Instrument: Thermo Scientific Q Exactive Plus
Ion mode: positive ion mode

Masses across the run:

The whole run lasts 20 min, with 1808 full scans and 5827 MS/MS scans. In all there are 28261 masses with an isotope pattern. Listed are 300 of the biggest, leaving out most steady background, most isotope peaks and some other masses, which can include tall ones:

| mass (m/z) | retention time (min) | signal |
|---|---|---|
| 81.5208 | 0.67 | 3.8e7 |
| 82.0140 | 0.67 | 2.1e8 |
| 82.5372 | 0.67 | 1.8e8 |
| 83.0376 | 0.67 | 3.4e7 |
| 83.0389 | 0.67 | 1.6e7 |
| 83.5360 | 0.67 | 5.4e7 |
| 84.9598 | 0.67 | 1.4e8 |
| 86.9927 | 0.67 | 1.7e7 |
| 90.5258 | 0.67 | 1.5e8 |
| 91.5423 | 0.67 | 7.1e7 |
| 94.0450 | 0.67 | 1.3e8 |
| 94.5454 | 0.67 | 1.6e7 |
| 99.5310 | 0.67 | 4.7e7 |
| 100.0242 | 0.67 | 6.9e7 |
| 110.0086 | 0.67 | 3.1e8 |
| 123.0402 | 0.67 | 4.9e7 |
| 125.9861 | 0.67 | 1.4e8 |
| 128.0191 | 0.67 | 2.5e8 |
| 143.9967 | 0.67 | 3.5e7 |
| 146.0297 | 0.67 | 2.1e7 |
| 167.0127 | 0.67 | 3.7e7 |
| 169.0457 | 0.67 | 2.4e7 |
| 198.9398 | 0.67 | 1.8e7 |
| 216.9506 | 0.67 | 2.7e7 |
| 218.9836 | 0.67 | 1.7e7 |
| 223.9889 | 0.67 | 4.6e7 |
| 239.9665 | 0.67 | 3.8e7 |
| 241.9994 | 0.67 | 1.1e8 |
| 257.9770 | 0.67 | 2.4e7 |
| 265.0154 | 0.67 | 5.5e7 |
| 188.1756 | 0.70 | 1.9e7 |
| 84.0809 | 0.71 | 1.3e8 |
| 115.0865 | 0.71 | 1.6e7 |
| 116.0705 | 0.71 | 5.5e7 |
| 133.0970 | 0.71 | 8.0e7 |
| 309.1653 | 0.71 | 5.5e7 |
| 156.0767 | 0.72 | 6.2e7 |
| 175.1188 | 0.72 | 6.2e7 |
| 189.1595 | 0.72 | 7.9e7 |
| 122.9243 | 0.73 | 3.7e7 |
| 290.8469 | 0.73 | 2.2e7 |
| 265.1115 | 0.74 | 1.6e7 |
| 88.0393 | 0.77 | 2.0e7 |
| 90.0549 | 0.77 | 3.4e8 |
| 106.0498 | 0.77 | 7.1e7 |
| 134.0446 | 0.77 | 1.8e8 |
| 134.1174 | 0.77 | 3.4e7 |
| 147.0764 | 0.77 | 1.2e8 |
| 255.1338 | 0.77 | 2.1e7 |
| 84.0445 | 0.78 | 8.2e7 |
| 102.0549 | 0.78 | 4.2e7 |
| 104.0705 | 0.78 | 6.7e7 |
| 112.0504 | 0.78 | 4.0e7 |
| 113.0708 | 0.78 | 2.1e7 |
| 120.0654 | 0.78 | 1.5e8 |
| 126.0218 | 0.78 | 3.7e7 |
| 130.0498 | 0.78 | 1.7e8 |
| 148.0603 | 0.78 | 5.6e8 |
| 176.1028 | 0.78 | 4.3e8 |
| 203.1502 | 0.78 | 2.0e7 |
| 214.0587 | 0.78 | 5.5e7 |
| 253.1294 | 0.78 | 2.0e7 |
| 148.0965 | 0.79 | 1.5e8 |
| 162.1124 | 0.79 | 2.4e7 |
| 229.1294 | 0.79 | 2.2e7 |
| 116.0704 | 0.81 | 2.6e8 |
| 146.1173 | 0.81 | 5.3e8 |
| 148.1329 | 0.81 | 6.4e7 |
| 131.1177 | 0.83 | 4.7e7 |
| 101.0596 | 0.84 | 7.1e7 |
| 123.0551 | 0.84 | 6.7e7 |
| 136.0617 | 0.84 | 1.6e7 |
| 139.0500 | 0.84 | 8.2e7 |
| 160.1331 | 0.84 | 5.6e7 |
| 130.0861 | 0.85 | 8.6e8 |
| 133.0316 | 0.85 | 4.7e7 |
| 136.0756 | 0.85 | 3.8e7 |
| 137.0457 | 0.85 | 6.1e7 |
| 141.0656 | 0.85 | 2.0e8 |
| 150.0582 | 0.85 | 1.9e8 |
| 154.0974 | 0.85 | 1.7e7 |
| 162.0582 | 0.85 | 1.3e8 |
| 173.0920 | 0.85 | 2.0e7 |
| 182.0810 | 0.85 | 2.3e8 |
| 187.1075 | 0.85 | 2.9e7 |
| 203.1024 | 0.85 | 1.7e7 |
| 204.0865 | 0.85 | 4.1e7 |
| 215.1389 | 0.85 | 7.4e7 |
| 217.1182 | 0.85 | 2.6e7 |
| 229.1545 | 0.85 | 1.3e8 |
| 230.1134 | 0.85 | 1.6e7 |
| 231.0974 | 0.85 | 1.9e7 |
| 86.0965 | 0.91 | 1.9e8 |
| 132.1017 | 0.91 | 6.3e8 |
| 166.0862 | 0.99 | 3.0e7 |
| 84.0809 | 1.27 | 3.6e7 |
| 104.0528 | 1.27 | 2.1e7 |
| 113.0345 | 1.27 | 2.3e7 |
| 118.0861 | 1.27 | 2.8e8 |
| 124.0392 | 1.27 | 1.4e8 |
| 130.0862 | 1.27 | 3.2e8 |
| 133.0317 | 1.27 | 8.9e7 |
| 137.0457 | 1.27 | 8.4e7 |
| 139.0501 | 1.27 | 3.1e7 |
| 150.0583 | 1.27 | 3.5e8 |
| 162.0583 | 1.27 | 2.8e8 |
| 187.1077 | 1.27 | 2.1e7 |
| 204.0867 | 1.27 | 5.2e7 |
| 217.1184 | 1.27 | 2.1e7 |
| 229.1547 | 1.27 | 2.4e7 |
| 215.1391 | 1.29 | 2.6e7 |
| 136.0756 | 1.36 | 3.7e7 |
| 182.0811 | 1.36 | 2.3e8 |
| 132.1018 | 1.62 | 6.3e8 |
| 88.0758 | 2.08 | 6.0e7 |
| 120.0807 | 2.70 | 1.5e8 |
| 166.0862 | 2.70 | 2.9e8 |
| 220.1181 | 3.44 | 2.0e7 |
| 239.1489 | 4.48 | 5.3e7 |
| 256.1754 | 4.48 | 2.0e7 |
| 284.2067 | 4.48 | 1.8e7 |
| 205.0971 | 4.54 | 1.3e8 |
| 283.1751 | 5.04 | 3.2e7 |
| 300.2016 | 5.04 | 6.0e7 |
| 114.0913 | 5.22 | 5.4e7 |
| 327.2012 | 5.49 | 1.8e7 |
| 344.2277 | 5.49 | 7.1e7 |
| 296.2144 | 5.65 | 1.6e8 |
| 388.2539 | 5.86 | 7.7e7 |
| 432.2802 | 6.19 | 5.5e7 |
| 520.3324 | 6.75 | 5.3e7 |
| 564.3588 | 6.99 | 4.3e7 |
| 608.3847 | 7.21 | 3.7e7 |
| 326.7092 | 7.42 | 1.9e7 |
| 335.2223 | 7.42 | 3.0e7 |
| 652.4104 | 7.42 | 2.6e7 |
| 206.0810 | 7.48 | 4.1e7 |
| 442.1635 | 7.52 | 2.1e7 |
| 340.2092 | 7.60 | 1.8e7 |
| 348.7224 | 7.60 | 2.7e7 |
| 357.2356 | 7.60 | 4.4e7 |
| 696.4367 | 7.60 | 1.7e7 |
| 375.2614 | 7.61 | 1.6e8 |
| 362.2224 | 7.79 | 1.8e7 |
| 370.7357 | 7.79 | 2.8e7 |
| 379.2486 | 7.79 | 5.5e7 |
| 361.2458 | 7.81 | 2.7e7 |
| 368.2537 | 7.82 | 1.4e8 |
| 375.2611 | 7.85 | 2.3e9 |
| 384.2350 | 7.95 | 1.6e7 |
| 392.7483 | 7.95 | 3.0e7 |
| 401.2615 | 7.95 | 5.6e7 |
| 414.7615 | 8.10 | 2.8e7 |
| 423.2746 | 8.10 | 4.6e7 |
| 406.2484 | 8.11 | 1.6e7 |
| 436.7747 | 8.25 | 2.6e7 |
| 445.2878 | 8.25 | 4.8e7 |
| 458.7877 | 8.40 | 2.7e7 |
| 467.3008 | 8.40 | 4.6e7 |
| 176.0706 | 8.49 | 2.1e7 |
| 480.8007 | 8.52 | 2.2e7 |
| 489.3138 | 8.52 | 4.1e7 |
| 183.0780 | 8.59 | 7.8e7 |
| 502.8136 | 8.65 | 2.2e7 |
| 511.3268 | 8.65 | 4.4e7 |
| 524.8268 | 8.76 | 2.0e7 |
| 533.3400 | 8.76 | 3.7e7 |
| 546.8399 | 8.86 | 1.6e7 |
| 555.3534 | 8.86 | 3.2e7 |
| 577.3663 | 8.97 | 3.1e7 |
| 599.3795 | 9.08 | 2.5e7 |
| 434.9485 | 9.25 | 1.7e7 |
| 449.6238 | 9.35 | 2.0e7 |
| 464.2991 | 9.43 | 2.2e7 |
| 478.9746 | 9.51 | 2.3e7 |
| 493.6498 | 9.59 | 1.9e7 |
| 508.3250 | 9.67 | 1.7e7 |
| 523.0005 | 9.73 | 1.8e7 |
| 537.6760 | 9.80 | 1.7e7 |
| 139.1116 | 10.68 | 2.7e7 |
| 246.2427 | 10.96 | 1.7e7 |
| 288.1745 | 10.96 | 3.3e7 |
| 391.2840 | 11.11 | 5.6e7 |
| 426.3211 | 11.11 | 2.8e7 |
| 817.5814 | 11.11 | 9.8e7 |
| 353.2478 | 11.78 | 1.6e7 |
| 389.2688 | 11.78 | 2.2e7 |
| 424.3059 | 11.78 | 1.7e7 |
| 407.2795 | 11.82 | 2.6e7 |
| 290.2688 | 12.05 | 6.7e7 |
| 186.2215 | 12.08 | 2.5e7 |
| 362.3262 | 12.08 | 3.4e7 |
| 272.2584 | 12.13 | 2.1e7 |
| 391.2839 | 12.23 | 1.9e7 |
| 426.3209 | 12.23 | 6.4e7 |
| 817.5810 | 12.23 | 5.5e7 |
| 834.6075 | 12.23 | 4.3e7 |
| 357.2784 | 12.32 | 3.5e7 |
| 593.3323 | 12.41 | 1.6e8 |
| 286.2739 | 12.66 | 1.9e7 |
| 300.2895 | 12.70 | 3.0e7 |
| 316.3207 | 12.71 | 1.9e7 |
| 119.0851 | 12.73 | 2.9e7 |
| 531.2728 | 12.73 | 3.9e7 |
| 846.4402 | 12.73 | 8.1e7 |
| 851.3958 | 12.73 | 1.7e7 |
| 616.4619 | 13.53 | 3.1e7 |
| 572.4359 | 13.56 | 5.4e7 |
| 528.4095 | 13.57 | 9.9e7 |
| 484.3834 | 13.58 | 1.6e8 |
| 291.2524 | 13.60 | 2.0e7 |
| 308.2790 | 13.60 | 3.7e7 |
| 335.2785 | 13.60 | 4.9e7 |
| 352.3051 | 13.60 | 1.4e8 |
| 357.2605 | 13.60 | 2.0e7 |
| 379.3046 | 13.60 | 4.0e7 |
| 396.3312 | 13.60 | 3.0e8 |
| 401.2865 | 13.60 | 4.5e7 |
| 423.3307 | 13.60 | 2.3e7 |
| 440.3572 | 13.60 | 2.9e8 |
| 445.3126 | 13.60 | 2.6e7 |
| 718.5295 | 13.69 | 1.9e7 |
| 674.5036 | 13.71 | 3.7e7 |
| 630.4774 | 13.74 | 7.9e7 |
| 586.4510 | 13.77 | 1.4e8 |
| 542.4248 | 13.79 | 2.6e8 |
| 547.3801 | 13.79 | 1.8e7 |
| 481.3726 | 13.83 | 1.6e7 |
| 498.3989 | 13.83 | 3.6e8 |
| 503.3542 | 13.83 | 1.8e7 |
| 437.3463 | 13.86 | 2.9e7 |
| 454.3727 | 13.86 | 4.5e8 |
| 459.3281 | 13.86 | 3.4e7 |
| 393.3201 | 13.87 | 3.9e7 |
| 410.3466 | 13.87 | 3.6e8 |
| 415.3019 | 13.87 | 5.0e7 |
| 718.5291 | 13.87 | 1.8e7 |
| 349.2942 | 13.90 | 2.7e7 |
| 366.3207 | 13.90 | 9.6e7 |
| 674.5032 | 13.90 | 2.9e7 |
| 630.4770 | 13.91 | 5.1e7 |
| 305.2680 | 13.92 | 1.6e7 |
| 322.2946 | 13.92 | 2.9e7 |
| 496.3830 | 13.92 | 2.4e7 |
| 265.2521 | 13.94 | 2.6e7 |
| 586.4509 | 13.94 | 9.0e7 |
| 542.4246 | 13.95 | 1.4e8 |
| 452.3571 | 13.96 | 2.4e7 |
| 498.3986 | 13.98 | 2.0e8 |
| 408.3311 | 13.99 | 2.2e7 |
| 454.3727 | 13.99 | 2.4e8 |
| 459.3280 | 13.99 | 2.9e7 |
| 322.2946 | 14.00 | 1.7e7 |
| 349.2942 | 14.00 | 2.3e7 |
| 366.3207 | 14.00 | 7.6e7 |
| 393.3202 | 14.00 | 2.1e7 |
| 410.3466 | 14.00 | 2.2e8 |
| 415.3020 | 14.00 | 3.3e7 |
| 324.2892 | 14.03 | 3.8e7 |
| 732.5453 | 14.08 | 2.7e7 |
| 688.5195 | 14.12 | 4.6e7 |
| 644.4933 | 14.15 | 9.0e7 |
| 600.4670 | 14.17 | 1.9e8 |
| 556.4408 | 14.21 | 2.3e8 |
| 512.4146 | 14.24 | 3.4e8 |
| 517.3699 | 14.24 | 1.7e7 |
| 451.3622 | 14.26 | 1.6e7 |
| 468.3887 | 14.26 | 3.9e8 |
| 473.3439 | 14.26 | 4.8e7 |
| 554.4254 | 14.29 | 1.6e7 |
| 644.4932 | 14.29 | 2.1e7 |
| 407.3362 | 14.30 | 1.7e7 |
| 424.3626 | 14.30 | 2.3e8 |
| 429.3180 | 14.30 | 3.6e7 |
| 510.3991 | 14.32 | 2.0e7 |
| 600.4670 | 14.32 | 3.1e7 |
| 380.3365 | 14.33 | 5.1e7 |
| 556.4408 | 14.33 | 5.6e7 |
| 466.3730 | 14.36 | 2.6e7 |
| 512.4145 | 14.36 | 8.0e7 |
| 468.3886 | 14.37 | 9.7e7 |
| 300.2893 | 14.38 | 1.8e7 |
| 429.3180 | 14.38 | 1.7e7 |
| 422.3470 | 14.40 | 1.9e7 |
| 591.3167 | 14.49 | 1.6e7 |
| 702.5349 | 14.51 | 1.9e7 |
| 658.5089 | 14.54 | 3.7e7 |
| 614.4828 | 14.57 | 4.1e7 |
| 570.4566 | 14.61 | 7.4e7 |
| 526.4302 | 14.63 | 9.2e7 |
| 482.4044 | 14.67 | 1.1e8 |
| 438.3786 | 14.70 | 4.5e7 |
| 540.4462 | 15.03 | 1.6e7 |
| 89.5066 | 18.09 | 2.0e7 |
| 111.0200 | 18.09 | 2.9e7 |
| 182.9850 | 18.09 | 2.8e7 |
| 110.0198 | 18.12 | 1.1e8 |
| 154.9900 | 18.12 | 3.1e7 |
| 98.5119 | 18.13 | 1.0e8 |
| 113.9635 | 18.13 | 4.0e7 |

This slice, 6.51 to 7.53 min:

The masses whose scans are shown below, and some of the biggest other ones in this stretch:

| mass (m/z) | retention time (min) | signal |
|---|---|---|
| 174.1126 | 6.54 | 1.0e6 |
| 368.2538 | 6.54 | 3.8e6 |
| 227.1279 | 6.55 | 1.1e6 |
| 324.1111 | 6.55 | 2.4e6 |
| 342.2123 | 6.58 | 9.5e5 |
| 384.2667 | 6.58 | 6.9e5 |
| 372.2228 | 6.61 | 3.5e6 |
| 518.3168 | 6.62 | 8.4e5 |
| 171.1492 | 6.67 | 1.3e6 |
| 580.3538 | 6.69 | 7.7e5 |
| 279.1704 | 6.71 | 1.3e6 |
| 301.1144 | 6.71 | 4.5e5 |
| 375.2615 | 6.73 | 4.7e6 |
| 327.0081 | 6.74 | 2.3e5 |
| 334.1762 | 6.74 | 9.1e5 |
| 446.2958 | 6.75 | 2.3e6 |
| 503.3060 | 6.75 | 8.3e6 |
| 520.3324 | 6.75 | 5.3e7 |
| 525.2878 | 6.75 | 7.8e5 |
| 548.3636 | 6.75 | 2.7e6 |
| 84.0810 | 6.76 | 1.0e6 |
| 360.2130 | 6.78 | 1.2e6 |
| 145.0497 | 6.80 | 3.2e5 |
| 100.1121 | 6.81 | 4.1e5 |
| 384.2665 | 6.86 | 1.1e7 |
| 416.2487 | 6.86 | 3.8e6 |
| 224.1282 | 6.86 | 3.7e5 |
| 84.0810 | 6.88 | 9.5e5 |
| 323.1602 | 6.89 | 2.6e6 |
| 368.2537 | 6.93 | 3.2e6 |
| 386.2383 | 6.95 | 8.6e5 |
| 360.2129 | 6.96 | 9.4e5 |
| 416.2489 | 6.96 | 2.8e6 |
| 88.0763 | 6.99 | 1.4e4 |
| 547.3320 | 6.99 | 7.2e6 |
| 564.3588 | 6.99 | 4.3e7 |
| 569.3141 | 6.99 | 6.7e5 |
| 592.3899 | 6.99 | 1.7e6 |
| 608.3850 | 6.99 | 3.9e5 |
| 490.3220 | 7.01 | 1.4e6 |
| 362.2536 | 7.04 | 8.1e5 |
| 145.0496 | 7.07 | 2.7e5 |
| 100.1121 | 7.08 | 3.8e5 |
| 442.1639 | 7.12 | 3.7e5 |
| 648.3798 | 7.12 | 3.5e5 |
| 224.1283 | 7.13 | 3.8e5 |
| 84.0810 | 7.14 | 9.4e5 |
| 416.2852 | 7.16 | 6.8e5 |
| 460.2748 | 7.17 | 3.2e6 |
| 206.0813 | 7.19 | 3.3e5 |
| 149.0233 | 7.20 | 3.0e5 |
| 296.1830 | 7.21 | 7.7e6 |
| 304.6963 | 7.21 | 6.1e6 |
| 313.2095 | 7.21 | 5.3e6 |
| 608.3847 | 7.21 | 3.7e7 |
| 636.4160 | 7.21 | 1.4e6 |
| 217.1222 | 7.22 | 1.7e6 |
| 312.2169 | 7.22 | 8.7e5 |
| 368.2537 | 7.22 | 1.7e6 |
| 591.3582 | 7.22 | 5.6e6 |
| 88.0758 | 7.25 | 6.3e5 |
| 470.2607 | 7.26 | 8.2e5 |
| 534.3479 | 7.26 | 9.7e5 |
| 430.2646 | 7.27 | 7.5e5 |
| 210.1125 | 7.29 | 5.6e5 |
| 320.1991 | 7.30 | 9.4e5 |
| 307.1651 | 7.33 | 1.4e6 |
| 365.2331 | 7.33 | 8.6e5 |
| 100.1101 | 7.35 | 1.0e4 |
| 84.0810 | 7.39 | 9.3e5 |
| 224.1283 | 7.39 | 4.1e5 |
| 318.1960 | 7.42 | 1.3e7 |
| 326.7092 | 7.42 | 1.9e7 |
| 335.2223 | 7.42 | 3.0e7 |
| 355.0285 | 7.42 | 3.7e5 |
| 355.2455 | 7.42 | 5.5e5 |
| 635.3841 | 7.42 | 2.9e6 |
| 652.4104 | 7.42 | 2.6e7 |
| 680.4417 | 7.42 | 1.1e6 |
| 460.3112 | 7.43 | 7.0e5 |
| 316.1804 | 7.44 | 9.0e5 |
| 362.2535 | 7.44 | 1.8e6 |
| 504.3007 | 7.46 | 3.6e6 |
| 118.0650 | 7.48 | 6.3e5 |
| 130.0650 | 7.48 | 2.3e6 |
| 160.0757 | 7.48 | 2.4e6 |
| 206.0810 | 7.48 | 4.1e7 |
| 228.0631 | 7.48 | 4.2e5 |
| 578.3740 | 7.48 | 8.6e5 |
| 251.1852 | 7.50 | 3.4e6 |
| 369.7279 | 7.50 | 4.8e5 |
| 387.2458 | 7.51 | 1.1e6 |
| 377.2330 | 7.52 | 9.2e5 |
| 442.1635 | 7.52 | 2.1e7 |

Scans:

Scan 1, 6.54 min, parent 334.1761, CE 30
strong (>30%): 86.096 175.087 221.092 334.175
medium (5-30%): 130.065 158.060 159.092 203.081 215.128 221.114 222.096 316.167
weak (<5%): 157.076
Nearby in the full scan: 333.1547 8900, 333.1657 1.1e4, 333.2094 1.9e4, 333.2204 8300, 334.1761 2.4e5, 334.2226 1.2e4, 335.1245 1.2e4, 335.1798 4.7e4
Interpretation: C17H24N3O4+; most likely C17H23N3O4 as [M+H]+. No structure assigned. Confidence 0.97. Likely class: Carboxylic acids and derivatives.
Fragment ions:
86.096 C5H12N+
130.065 C9H8N+
157.076 C10H9N2+
158.060 C10H8NO+
159.092 C10H11N2+
175.087 C10H11N2O+
203.081 C11H11N2O2+
215.128 C11H19O4+
221.092 C11H13N2O3+
334.175 C17H24N3O4+ precursor
Possible structures for C17H23N3O4 [M+H]+ (probability):
CC(C)CC(N)C(=O)NC(CC1C(=O)Nc2ccccc21)C(=O)O (in silico) (11%)
none of these (89%)

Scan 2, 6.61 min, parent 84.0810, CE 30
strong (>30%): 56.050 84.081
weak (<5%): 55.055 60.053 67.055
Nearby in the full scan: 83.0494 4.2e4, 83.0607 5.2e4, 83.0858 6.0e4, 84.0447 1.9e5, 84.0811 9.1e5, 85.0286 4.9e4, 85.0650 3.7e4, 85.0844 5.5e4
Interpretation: Ion formula C5H10N+; adduct and structure open. Confidence 1.00.
Fragment ions:
55.055 C4H7+
56.050 C3H6N+
67.055 C5H7+
84.081 C5H10N+ precursor
Possible structures (probability):
Prolinol, OCC1CCCN1 as [M+H-H2O]+ (21%)
piperidin-3-ol, OC1CCCNC1 as [M+H-H2O]+ (10%)
Tetrahydropyridine, C1=CNCCC1 as [M+H]+ (5%)
none of these (64%)

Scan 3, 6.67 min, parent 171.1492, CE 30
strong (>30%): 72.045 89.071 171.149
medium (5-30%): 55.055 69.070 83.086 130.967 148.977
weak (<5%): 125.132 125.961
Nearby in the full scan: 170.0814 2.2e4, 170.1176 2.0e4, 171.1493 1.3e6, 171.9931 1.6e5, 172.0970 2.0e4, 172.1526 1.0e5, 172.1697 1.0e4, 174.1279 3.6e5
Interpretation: C9H19N2O+; most likely C9H18N2O as [M+H]+. No structure assigned. Confidence 0.88.
Fragment ions:
55.055 C4H7+
69.070 C5H9+
72.045 C3H6NO+
83.086 C6H11+
89.071 C3H9N2O+
171.149 C9H19N2O+ precursor
Possible structures for C9H18N2O [M+H]+ (probability):
3-Cyclohexyl-1,1-dimethylurea, CN(C)C(=O)NC1CCCCC1 (27%)
none of these (73%)

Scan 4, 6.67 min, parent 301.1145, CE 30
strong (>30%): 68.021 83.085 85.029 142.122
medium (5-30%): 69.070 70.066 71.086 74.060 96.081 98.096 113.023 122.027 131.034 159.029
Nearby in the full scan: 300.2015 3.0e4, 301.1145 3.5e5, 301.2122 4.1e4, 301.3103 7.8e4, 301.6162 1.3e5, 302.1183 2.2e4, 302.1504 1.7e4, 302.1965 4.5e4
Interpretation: Low-mass fragments fit 142.122 C8H16NO+, 131.034 C5H7O4+, 113.023 C5H5O3+, 98.096 C6H12N+, 96.081 C6H10N+, 85.029 C4H5O2+, 83.085 C6H11+, 74.060 C3H8NO+, 71.086 C5H11+, 70.066 C4H8N+, 69.070 C5H9+. Commonly read as 70.066 (proline immonium), though other structures fit. Formula candidates: C11H17N4O6+, score 0.23.

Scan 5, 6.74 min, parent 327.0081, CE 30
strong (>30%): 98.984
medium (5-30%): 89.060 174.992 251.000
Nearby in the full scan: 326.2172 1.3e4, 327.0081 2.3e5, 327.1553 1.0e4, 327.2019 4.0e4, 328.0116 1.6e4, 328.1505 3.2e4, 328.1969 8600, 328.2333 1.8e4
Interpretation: Ion formula C9H19Cl3O4P+; adduct and structure open. Confidence 0.98.
Possible structures for C9H18Cl3O4P [M+H]+ (probability):
Tris(1-chloro-2-propyl)phosphate, CC(CCl)OP(=O)(OC(C)CCl)OC(C)CCl (28%)
bis(1-chloropropan-2-yl) 2-chloropropyl phosphate, CC(Cl)COP(=O)(OC(C)CCl)OC(C)CCl (5%)
Tris(2-chloropropyl) phosphate, CC(Cl)COP(=O)(OCC(C)Cl)OCC(C)Cl (4%)
none of these (63%)

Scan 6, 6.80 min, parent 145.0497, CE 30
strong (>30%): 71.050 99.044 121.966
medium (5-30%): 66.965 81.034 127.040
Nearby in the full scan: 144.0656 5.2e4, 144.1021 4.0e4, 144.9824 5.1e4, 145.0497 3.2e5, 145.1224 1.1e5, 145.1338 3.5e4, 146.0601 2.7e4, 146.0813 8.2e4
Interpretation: Ion formula C6H9O4+; adduct and structure open. Confidence 1.00.
Fragment ions:
71.050 C4H7O+
81.034 C5H5O+
99.044 C5H7O2+
127.040 C6H7O3+

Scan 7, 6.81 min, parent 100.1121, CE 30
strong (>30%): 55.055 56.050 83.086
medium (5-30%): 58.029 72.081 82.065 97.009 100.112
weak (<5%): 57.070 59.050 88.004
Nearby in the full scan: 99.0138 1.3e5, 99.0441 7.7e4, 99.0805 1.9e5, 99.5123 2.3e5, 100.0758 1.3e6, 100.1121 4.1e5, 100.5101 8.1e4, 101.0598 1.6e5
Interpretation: C6H14N+; most likely C6H13N as [M+H]+. No structure assigned. Confidence 0.98.
Fragment ions:
55.055 C4H7+
56.050 C3H6N+
57.070 C4H9+
72.081 C4H10N+
83.086 C6H11+
100.112 C6H14N+ precursor
Possible structures for C6H13N [M+H]+ (probability):
Cyclohexylamine, NC1CCCCC1 (44%)
none of these (56%)

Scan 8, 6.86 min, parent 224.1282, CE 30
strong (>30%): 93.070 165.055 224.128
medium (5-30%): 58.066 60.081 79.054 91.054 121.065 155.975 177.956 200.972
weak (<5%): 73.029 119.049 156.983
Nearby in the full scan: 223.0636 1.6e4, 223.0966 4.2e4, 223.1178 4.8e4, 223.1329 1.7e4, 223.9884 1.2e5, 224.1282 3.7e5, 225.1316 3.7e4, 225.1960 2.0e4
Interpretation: Ion formula C12H18NO3+; adduct and structure open. Confidence 1.00.
Fragment ions:
58.066 C3H8N+
60.081 C3H10N+
73.029 C3H5O2+
79.054 C6H7+
91.054 C7H7+
93.070 C7H9+
119.049 C8H7O+
121.065 C8H9O+
165.055 C9H9O3+
224.128 C12H18NO3+ precursor

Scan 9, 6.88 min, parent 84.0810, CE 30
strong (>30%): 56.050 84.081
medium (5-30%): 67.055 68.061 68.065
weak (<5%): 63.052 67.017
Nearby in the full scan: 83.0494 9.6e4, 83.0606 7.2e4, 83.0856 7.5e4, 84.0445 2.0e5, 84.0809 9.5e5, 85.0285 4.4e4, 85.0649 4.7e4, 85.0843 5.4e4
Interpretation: Ion formula C5H10N+; adduct and structure open. Confidence 0.94.
Fragment ions:
56.050 C3H6N+
67.055 C5H7+
84.081 C5H10N+ precursor

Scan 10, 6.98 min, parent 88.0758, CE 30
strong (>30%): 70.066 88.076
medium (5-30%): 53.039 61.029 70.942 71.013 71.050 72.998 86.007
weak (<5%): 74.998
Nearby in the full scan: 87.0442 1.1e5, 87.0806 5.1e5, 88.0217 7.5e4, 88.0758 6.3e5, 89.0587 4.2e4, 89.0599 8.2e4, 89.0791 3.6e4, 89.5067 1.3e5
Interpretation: C4H10NO+; most likely C4H9NO as [M+H]+. No structure assigned. Confidence 0.91.
Fragment ions:
53.039 C4H5+
70.066 C4H8N+
71.050 C4H7O+
88.076 C4H10NO+ precursor

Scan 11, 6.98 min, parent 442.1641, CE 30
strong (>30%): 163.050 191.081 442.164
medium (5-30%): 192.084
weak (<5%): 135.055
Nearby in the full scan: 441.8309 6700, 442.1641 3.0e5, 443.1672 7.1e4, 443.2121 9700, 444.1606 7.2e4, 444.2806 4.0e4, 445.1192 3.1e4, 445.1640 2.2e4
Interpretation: Tentatively O=c1[nH]c2cc(O)ccc2n1CCCN1CCC(n2c(=O)[nH]c3cc(Cl)ccc32)CC1 or a related isomer (C22H24ClN5O3, [M+H]+). Confidence 0.52.
Fragment ions:
135.055 C7H7N2O+
163.050 C8H7N2O2+
191.081 C10H11N2O2+
442.164 C22H25ClN5O3+ precursor
Possible structures for C22H24ClN5O3 [M+H]+ (probability):
O=c1[nH]c2cc(O)ccc2n1CCCN1CCC(n2c(=O)[nH]c3cc(Cl)ccc32)CC1 (39%)
O=c1[nH]c2ccc(O)cc2n1CCCN1CCC(n2c(=O)[nH]c3cc(Cl)ccc32)CC1 (21%)
O=c1[nH]c2cccc(O)c2n1CCCN1CCC(n2c(=O)[nH]c3cc(Cl)ccc32)CC1 (10%)
none of these (30%)

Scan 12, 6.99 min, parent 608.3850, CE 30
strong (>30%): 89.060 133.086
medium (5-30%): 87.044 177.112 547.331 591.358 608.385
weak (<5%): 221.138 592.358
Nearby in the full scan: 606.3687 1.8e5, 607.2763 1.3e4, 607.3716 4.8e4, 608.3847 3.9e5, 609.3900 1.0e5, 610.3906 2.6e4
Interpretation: [M+NH4]+ of C26H54O14. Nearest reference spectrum HO-PEG13-OH, OCCOCCOCCOCCOCCOCCOCCOCCOCCOCCOCCOCCOCCO; the fit is partial, so an isomer is as likely.
Fragment ions:
87.044 C4H7O2+
89.060 C4H9O2+
177.112 C8H17O4+
221.138 C10H21O5+
608.385 C26H58NO14+ precursor

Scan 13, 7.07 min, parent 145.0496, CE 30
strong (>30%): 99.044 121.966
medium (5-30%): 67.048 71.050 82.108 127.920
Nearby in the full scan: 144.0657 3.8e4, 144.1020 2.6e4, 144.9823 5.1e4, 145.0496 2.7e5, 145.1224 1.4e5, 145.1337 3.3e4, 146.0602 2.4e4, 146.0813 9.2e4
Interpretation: Ion formula C6H9O4+; adduct and structure open. Confidence 1.00.
Fragment ions:
71.050 C4H7O+
99.044 C5H7O2+

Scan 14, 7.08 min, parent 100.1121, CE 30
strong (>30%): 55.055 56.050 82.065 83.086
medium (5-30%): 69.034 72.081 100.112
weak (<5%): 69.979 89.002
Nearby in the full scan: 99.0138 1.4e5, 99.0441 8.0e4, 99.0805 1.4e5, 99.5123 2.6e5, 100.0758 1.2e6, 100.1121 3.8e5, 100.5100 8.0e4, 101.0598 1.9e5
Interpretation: C6H14N+; most likely C6H13N as [M+H]+. No structure assigned. Confidence 0.98.
Fragment ions:
55.055 C4H7+
56.050 C3H6N+
72.081 C4H10N+
83.086 C6H11+
100.112 C6H14N+ precursor
Possible structures for C6H13N [M+H]+ (probability):
Cyclohexylamine, NC1CCCCC1 (44%)
none of these (56%)

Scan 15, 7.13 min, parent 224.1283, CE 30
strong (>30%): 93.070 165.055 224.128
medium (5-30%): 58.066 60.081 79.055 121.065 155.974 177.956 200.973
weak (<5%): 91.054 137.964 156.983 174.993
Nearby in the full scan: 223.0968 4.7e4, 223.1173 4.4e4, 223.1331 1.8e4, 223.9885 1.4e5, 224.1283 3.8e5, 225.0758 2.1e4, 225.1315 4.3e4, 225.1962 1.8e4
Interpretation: Ion formula C12H18NO3+; adduct and structure open. Confidence 1.00.
Fragment ions:
58.066 C3H8N+
60.081 C3H10N+
79.055 C6H7+
91.054 C7H7+
93.070 C7H9+
121.065 C8H9O+
165.055 C9H9O3+
224.128 C12H18NO3+ precursor

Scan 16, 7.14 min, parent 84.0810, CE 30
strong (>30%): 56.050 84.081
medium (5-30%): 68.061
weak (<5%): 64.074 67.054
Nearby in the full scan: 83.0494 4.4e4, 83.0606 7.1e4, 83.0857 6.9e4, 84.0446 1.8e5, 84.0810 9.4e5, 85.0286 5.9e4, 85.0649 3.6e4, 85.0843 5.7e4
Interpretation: Ion formula C5H10N+; adduct and structure open. Confidence 0.94.
Fragment ions:
56.050 C3H6N+
67.054 C5H7+
84.081 C5H10N+ precursor

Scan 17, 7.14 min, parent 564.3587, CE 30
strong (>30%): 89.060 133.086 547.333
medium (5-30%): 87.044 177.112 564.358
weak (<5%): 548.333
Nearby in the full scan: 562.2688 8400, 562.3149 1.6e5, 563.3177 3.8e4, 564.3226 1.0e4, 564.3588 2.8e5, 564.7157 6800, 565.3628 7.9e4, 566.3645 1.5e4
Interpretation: C24H50O13, [M+NH4]+: dodecaethylene glycol or an isomer (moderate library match). OCCOCCOCCOCCOCCOCCOCCOCCOCCOCCOCCOCCO.
Fragment ions:
87.044 C4H7O2+
89.060 C4H9O2+
177.112 C8H17O4+
547.333 C24H51O13+
564.358 C24H54NO13+ precursor

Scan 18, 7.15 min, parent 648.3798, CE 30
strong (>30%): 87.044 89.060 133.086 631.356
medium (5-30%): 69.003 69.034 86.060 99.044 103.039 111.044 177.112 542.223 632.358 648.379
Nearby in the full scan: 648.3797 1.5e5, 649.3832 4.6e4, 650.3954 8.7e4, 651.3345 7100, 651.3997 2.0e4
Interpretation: C28H58NO15+; most likely C28H54O15 as [M+NH4]+. No structure assigned. Confidence 0.79.
Fragment ions:
69.034 C4H5O+
87.044 C4H7O2+
89.060 C4H9O2+
99.044 C5H7O2+
103.039 C4H7O3+
111.044 C6H7O2+
177.112 C8H17O4+
631.356 C28H55O15+
648.379 C28H58NO15+ precursor
Possible structures for C28H54O15 [M+NH4]+ (probability):
O=C(O)CCCCC(=O)OCCOCCOCCOCCOCCOCCOCCOCCOCCOCCOCCO (19%)
OCCOCCOCCOCCOCCOCCOC1COC2C(OCCOCCOCCOCCOCCO)COC12 (in silico) (5%)
none of these (76%)

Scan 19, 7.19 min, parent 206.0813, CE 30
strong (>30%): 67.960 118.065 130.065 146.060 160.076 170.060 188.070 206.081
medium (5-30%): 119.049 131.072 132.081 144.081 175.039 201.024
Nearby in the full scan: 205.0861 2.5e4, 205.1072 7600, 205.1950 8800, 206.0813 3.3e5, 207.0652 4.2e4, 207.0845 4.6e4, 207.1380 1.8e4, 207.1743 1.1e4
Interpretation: [M+H]+ of Indolelactic acid (C11H11NO3); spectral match. O=C(O)C(O)Cc1c[nH]c2ccccc12 Isomers are not excluded.
Fragment ions:
118.065 C8H8N+ (*c1c[nH]c2ccccc12)
130.065 C9H8N+ indolylmethyl (quinolinium)
132.081 C9H10N+ (*Cc1c[nH]c2ccccc12)
144.081 C10H10N+
146.060 C9H8NO+
160.076 C10H10NO+
170.060 C11H8NO+
188.070 C11H10NO2+
206.081 C11H12NO3+ precursor

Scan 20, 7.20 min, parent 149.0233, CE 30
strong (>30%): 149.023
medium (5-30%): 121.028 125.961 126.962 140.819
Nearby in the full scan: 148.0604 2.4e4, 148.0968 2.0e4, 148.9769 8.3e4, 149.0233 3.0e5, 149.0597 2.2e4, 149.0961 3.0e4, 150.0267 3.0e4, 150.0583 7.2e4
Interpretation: Ion formula C8H5O3+; adduct and structure open. Confidence 0.92.
Fragment ions:
121.028 C7H5O2+
149.023 C8H5O3+ precursor

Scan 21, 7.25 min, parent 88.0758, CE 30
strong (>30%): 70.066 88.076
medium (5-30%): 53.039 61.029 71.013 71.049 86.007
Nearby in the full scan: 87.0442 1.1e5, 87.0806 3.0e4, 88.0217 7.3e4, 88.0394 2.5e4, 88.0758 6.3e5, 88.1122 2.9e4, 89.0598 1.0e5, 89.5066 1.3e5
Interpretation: C4H10NO+; most likely C4H9NO as [M+H]+. No structure assigned. Confidence 0.94.
Fragment ions:
53.039 C4H5+
70.066 C4H8N+
71.049 C4H7O+
88.076 C4H10NO+ precursor
Possible structures for C4H9NO [M+H]+ (probability):
3-iminobutan-2-ol, CC(=N)C(C)O (13%)
4-iminobutan-2-ol, CC(O)CC=N (8%)
4-iminobutan-1-ol, N=CCCCO (5%)
none of these (74%)

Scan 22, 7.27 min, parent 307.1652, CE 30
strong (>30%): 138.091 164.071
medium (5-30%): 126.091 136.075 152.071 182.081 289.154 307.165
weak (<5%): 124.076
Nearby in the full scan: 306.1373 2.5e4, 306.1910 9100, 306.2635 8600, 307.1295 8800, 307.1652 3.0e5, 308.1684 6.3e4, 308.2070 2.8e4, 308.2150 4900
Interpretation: Ion formula C16H23N2O4+; adduct and structure open. Confidence 0.99.
Fragment ions:
124.076 C7H10NO+
126.091 C7H12NO+
136.075 C8H10NO+
138.091 C8H12NO+
152.071 C8H10NO2+
164.071 C9H10NO2+
182.081 C9H12NO3+
289.154 C16H21N2O3+
307.165 C16H23N2O4+ precursor

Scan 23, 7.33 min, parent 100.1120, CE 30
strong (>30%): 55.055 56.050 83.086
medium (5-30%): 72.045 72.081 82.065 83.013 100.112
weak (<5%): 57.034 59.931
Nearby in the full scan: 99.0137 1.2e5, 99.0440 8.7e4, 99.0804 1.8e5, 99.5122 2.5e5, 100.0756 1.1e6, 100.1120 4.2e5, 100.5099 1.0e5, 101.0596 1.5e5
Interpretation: C6H14N+; most likely C6H13N as [M+H]+. No structure assigned. Confidence 0.98.
Fragment ions:
55.055 C4H7+
56.050 C3H6N+
72.081 C4H10N+
83.086 C6H11+
100.112 C6H14N+ precursor
Possible structures for C6H13N [M+H]+ (probability):
Cyclohexylamine, NC1CCCCC1 (44%)
none of these (56%)

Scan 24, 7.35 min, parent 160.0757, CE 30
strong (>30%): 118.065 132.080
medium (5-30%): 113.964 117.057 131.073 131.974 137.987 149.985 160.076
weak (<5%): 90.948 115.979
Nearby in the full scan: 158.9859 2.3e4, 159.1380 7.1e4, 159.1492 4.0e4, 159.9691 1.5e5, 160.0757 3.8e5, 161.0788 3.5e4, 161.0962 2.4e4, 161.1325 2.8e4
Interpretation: Tentative composition C10H10NO+. The call may need more than this one scan. Confidence 0.84.
Fragment ions:
118.065 C8H8N+
132.080 C9H10N+
160.076 C10H10NO+ precursor
Possible structures for C10H9NO [M+H]+ (probability):
3-Acetylindole, CC(=O)c1c[nH]c2ccccc12 (12%)
Indole-3-acetaldehyde, O=CCc1c[nH]c2ccccc12 (5%)
none of these (83%)

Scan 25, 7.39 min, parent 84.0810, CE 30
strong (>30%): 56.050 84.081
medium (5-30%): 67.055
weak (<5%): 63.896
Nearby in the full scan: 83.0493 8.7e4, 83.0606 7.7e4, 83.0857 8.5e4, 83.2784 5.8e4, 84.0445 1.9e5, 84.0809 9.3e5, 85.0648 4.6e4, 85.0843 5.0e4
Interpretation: Ion formula C5H10N+; adduct and structure open. Confidence 0.96.
Fragment ions:
56.050 C3H6N+
67.055 C5H7+
84.081 C5H10N+ precursor
Possible structures for C5H9N [M+H]+ (probability):
2-ethylidenecyclopropan-1-amine, CC=C1CC1N (12%)
1,2,3,6-Tetrahydropyridine, C1=CCNCC1 (6%)
2-Methylbutyronitrile, CCC(C)C#N (5%)
none of these (77%)

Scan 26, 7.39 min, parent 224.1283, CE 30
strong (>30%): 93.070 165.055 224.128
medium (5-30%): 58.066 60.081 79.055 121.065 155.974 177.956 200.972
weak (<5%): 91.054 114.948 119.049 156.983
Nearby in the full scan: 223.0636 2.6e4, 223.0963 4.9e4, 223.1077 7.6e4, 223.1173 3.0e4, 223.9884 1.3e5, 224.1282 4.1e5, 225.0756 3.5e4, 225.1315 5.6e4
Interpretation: Ion formula C12H18NO3+; adduct and structure open. Confidence 1.00.
Fragment ions:
58.066 C3H8N+
60.081 C3H10N+
79.055 C6H7+
91.054 C7H7+
93.070 C7H9+
119.049 C8H7O+
121.065 C8H9O+
165.055 C9H9O3+
224.128 C12H18NO3+ precursor

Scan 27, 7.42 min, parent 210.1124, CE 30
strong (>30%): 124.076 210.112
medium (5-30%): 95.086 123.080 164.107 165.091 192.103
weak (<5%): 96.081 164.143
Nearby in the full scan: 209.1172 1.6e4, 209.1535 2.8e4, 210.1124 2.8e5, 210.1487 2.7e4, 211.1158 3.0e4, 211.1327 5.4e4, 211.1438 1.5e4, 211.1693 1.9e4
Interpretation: C11H16NO3+; most likely C11H15NO3 as [M+H]+. No structure assigned. Confidence 0.78.
Fragment ions:
95.086 C7H11+
96.081 C6H10N+
123.080 C8H11O+
124.076 C7H10NO+
164.107 C10H14NO+
165.091 C10H13O2+
192.103 C11H14NO2+
210.112 C11H16NO3+ precursor

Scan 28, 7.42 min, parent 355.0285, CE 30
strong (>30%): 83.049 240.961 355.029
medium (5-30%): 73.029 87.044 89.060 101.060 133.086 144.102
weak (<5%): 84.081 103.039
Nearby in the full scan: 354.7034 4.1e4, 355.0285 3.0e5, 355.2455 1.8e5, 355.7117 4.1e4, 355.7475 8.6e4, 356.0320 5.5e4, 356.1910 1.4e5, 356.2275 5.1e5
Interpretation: Low-mass fragments fit 144.102 C7H14NO2+, 101.060 C5H9O2+, 89.060 C4H9O2+, 87.044 C4H7O2+, 83.049 C5H7O+, 73.029 C3H5O2+. Formula candidates: C14H16BrN2O4+, score 0.32. The spectrum may be mixed.

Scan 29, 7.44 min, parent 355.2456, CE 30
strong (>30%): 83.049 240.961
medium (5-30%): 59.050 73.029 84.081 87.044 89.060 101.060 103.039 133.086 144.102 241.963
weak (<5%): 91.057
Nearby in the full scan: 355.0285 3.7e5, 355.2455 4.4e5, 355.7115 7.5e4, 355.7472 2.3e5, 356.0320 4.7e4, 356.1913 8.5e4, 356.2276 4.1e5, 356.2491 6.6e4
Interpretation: Low-mass fragments fit 144.102 C7H14NO2+, 103.039 C4H7O3+, 101.060 C5H9O2+, 89.060 C4H9O2+, 87.044 C4H7O2+, 84.081 C5H10N+, 83.049 C5H7O+, 73.029 C3H5O2+, 59.050 C3H7O+. Commonly read as 89.060 (polyethylene glycol unit), though other structures fit. The spectrum may be mixed.

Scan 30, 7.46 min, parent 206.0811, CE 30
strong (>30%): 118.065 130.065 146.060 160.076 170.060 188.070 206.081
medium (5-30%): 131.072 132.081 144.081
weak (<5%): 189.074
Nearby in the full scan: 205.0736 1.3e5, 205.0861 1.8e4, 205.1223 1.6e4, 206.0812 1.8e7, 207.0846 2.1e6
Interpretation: Indolelactic acid, C11H11NO3, [M+H]+, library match (level 2). SMILES O=C(O)C(O)Cc1c[nH]c2ccccc12 Isomers are not excluded.
Fragment ions:
118.065 C8H8N+ (*c1c[nH]c2ccccc12)
130.065 C9H8N+ indolylmethyl (quinolinium)
132.081 C9H10N+ (*Cc1c[nH]c2ccccc12)
144.081 C10H10N+
146.060 C9H8NO+
160.076 C10H10NO+
170.060 C11H8NO+
188.070 C11H10NO2+
206.081 C11H12NO3+ precursor

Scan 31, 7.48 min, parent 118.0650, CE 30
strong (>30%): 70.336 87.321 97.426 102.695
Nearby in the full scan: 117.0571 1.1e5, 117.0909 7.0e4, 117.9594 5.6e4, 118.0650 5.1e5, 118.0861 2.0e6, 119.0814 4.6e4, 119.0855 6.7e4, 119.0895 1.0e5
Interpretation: Comes out with scan 30, whose fragments include this mass, so it may be a piece broken off in the ion source. From this scan alone: Ion formula C8H8N+; adduct and structure open. Possibly formed in the source. Much of the strong signal is not assigned to this ion. The spectrum may be mixed.

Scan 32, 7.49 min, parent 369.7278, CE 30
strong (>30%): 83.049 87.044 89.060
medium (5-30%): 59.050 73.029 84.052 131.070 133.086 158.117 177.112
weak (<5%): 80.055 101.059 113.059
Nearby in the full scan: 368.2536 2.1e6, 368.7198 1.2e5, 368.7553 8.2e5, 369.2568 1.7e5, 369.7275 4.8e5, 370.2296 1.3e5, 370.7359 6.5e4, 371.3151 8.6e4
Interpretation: Low-mass fragments fit 158.117 C8H16NO2+, 131.070 C6H11O3+, 89.060 C4H9O2+, 87.044 C4H7O2+, 83.049 C5H7O+, 73.029 C3H5O2+, 59.050 C3H7O+. Commonly read as 89.060 (polyethylene glycol unit), though other structures fit. The spectrum may be mixed.

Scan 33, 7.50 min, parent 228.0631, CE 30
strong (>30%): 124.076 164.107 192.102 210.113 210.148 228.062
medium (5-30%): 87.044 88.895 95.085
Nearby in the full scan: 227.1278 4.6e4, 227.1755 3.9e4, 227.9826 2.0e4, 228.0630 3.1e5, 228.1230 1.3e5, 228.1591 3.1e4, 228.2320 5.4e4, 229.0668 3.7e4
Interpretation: Comes out with scan 30, and together they fit one molecule, C11H11NO3, as [M+H]+ there and [M+Na]+ here. That would make the ion C11H11NNaO3+.

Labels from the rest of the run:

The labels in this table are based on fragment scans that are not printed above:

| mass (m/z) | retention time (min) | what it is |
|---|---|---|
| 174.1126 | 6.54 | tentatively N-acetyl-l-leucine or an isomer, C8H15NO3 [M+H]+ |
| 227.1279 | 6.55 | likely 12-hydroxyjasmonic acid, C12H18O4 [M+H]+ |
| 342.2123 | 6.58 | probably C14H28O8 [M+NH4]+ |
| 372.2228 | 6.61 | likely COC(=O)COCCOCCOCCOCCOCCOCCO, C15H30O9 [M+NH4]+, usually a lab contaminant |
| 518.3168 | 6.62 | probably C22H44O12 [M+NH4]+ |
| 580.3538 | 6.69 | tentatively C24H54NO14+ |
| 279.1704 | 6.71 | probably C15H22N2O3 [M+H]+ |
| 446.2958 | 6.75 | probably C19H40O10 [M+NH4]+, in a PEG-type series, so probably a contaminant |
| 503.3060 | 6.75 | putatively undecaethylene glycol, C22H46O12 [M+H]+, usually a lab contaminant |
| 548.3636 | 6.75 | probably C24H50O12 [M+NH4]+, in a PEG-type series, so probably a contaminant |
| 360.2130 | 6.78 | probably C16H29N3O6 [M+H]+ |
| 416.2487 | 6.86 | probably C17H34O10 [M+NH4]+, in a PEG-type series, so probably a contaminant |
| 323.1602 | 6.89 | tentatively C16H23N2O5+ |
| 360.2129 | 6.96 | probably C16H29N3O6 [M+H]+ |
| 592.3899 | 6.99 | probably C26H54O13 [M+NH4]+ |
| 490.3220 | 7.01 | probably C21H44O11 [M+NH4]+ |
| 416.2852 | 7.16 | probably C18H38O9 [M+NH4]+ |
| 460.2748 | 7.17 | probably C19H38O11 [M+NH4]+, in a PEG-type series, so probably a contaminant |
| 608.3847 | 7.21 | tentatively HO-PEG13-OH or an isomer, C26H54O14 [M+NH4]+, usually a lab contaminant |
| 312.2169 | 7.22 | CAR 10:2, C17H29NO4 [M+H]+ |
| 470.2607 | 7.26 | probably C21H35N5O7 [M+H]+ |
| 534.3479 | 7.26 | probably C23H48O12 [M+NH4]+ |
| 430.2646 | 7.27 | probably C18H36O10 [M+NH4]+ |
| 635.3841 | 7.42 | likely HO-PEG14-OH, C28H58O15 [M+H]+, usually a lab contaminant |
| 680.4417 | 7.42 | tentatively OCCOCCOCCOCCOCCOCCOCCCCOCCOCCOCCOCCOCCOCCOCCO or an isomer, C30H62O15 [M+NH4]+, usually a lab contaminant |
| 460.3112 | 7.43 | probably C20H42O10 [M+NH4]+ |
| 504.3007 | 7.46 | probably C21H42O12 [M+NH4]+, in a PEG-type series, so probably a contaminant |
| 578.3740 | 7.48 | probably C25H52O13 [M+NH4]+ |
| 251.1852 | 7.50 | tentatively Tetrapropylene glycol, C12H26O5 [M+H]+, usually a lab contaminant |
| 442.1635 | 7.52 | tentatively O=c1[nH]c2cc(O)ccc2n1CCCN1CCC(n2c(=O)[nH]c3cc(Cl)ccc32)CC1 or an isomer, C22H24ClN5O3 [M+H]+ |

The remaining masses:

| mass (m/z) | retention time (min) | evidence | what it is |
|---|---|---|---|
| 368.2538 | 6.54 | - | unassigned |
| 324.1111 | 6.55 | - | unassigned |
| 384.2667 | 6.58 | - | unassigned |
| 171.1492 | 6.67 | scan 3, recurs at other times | probably C9H18N2O [M+H]+ (perhaps background, or a peak's tail) |
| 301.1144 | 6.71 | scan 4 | unassigned |
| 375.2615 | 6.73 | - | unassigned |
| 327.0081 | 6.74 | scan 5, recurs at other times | C9H19Cl3O4P+ (perhaps background, or a peak's tail) |
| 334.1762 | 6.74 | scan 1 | probably C17H23N3O4 [M+H]+ |
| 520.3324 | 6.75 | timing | probably [M+NH4]+ of the molecule that gives 503.3060 (putatively undecaethylene glycol), usually a lab contaminant |
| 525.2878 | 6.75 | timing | probably [M+Na]+ of the molecule that gives 503.3060 (putatively undecaethylene glycol), usually a lab contaminant |
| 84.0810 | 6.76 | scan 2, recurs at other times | C5H10N+ (perhaps background, or a peak's tail) |
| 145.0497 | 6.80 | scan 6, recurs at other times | C6H9O4+ (perhaps background, or a peak's tail) |
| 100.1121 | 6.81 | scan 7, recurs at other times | probably C6H13N [M+H]+ (perhaps background, or a peak's tail) |
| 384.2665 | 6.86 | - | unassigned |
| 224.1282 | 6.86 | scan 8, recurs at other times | C12H18NO3+ (perhaps background, or a peak's tail) |
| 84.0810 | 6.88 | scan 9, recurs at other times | C5H10N+ (perhaps background, or a peak's tail) |
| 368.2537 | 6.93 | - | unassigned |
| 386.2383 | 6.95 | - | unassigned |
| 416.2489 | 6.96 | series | likely an ethoxylated polymer, one of a series 44.026 Da apart in neutral mass |
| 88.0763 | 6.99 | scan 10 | probably C4H9NO [M+H]+ |
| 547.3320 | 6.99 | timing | probably [M+H]+ of the molecule that gives 564.3588 (tentatively dodecaethylene glycol or an isomer), usually a lab contaminant |
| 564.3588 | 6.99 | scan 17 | tentatively dodecaethylene glycol or an isomer, C24H50O13 [M+NH4]+, usually a lab contaminant |
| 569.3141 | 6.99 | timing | probably [M+Na]+ of the molecule that gives 564.3588 (tentatively dodecaethylene glycol or an isomer), usually a lab contaminant |
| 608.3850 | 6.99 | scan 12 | tentatively HO-PEG13-OH or an isomer, C26H54O14 [M+NH4]+, usually a lab contaminant |
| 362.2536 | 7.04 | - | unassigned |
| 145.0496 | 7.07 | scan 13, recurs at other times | C6H9O4+ (perhaps background, or a peak's tail) |
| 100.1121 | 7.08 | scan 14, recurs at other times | probably C6H13N [M+H]+ (perhaps background, or a peak's tail) |
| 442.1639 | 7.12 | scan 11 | tentatively O=c1[nH]c2cc(O)ccc2n1CCCN1CCC(n2c(=O)[nH]c3cc(Cl)ccc32)CC1 or an isomer, C22H24ClN5O3 [M+H]+ |
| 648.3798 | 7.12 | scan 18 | probably C28H54O15 [M+NH4]+ |
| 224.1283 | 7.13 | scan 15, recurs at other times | C12H18NO3+ (perhaps background, or a peak's tail) |
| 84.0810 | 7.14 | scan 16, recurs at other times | C5H10N+ (perhaps background, or a peak's tail) |
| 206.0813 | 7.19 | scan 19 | putatively Indolelactic acid, C11H11NO3 [M+H]+ |
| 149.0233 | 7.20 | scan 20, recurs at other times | C8H5O3+ (perhaps background, or a peak's tail) |
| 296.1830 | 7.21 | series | likely an ethoxylated polymer, one of a series 44.026 Da apart in neutral mass |
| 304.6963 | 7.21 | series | likely an ethoxylated polymer, one of a series 44.026 Da apart in neutral mass |
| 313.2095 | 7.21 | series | likely an ethoxylated polymer, one of a series 44.026 Da apart in neutral mass |
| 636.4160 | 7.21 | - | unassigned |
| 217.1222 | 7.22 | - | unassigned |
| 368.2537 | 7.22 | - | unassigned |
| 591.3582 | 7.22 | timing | probably [M+H]+ of the molecule that gives 608.3847 (tentatively HO-PEG13-OH or an isomer), usually a lab contaminant |
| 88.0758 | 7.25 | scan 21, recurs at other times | probably C4H9NO [M+H]+ (perhaps background, or a peak's tail) |
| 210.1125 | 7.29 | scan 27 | probably C11H15NO3 [M+H]+ |
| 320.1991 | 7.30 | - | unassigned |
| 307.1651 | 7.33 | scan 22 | C16H23N2O4+ |
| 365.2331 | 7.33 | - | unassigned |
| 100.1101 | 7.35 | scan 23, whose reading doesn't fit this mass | unassigned |
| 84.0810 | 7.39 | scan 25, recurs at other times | C5H10N+ (perhaps background, or a peak's tail) |
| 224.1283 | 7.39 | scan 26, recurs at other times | C12H18NO3+ (perhaps background, or a peak's tail) |
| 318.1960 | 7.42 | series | likely an ethoxylated polymer, one of a series 44.026 Da apart in neutral mass |
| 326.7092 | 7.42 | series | likely an ethoxylated polymer, one of a series 44.026 Da apart in neutral mass |
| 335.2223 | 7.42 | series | likely an ethoxylated polymer, one of a series 44.026 Da apart in neutral mass |
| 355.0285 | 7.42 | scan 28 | unassigned |
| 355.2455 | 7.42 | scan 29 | unassigned |
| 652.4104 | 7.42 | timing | probably [M+NH4]+ of the molecule that gives 635.3841 (likely HO-PEG14-OH), usually a lab contaminant |
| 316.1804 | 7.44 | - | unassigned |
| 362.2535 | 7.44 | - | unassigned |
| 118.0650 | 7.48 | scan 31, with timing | C8H8N+, probably an in-source fragment of the molecule that gives 206.0810 (putatively Indolelactic acid) |
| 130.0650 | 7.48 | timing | probably an in-source fragment of the molecule that gives 206.0810 (putatively Indolelactic acid) |
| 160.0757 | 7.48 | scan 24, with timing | C10H10NO+, probably an in-source fragment of the molecule that gives 206.0810 (putatively Indolelactic acid) |
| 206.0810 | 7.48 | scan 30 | putatively Indolelactic acid, C11H11NO3 [M+H]+ |
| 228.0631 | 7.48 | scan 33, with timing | probably [M+Na]+ of the molecule that gives 206.0810 (putatively Indolelactic acid) |
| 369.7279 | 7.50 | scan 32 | unassigned |
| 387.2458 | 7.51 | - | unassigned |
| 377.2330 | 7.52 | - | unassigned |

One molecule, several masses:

- At 6.75 min, 3 masses probably come from one molecule, putatively undecaethylene glycol (C22H46O12), usually a lab contaminant: 503.3060 [M+H]+, 525.2878 [M+Na]+ and 520.3324 [M+NH4]+.
- At 6.99 min, 3 masses probably come from one molecule, tentatively dodecaethylene glycol or an isomer (C24H50O13), usually a lab contaminant: 564.3588 [M+NH4]+, 547.3320 [M+H]+ and 569.3141 [M+Na]+.
- At 7.21 min, 2 masses probably come from one molecule, tentatively HO-PEG13-OH or an isomer (C26H54O14), usually a lab contaminant: 608.3847 [M+NH4]+ and 591.3582 [M+H]+.
- At 7.42 min, 2 masses probably come from one molecule, likely HO-PEG14-OH (C28H58O15), usually a lab contaminant: 635.3841 [M+H]+ and 652.4104 [M+NH4]+.
- At 7.48 min, 5 masses probably come from one molecule, putatively Indolelactic acid (C11H11NO3): 206.0810 [M+H]+, 228.0631 [M+Na]+, 118.0650 fragment, 130.0650 fragment and 160.0757 fragment.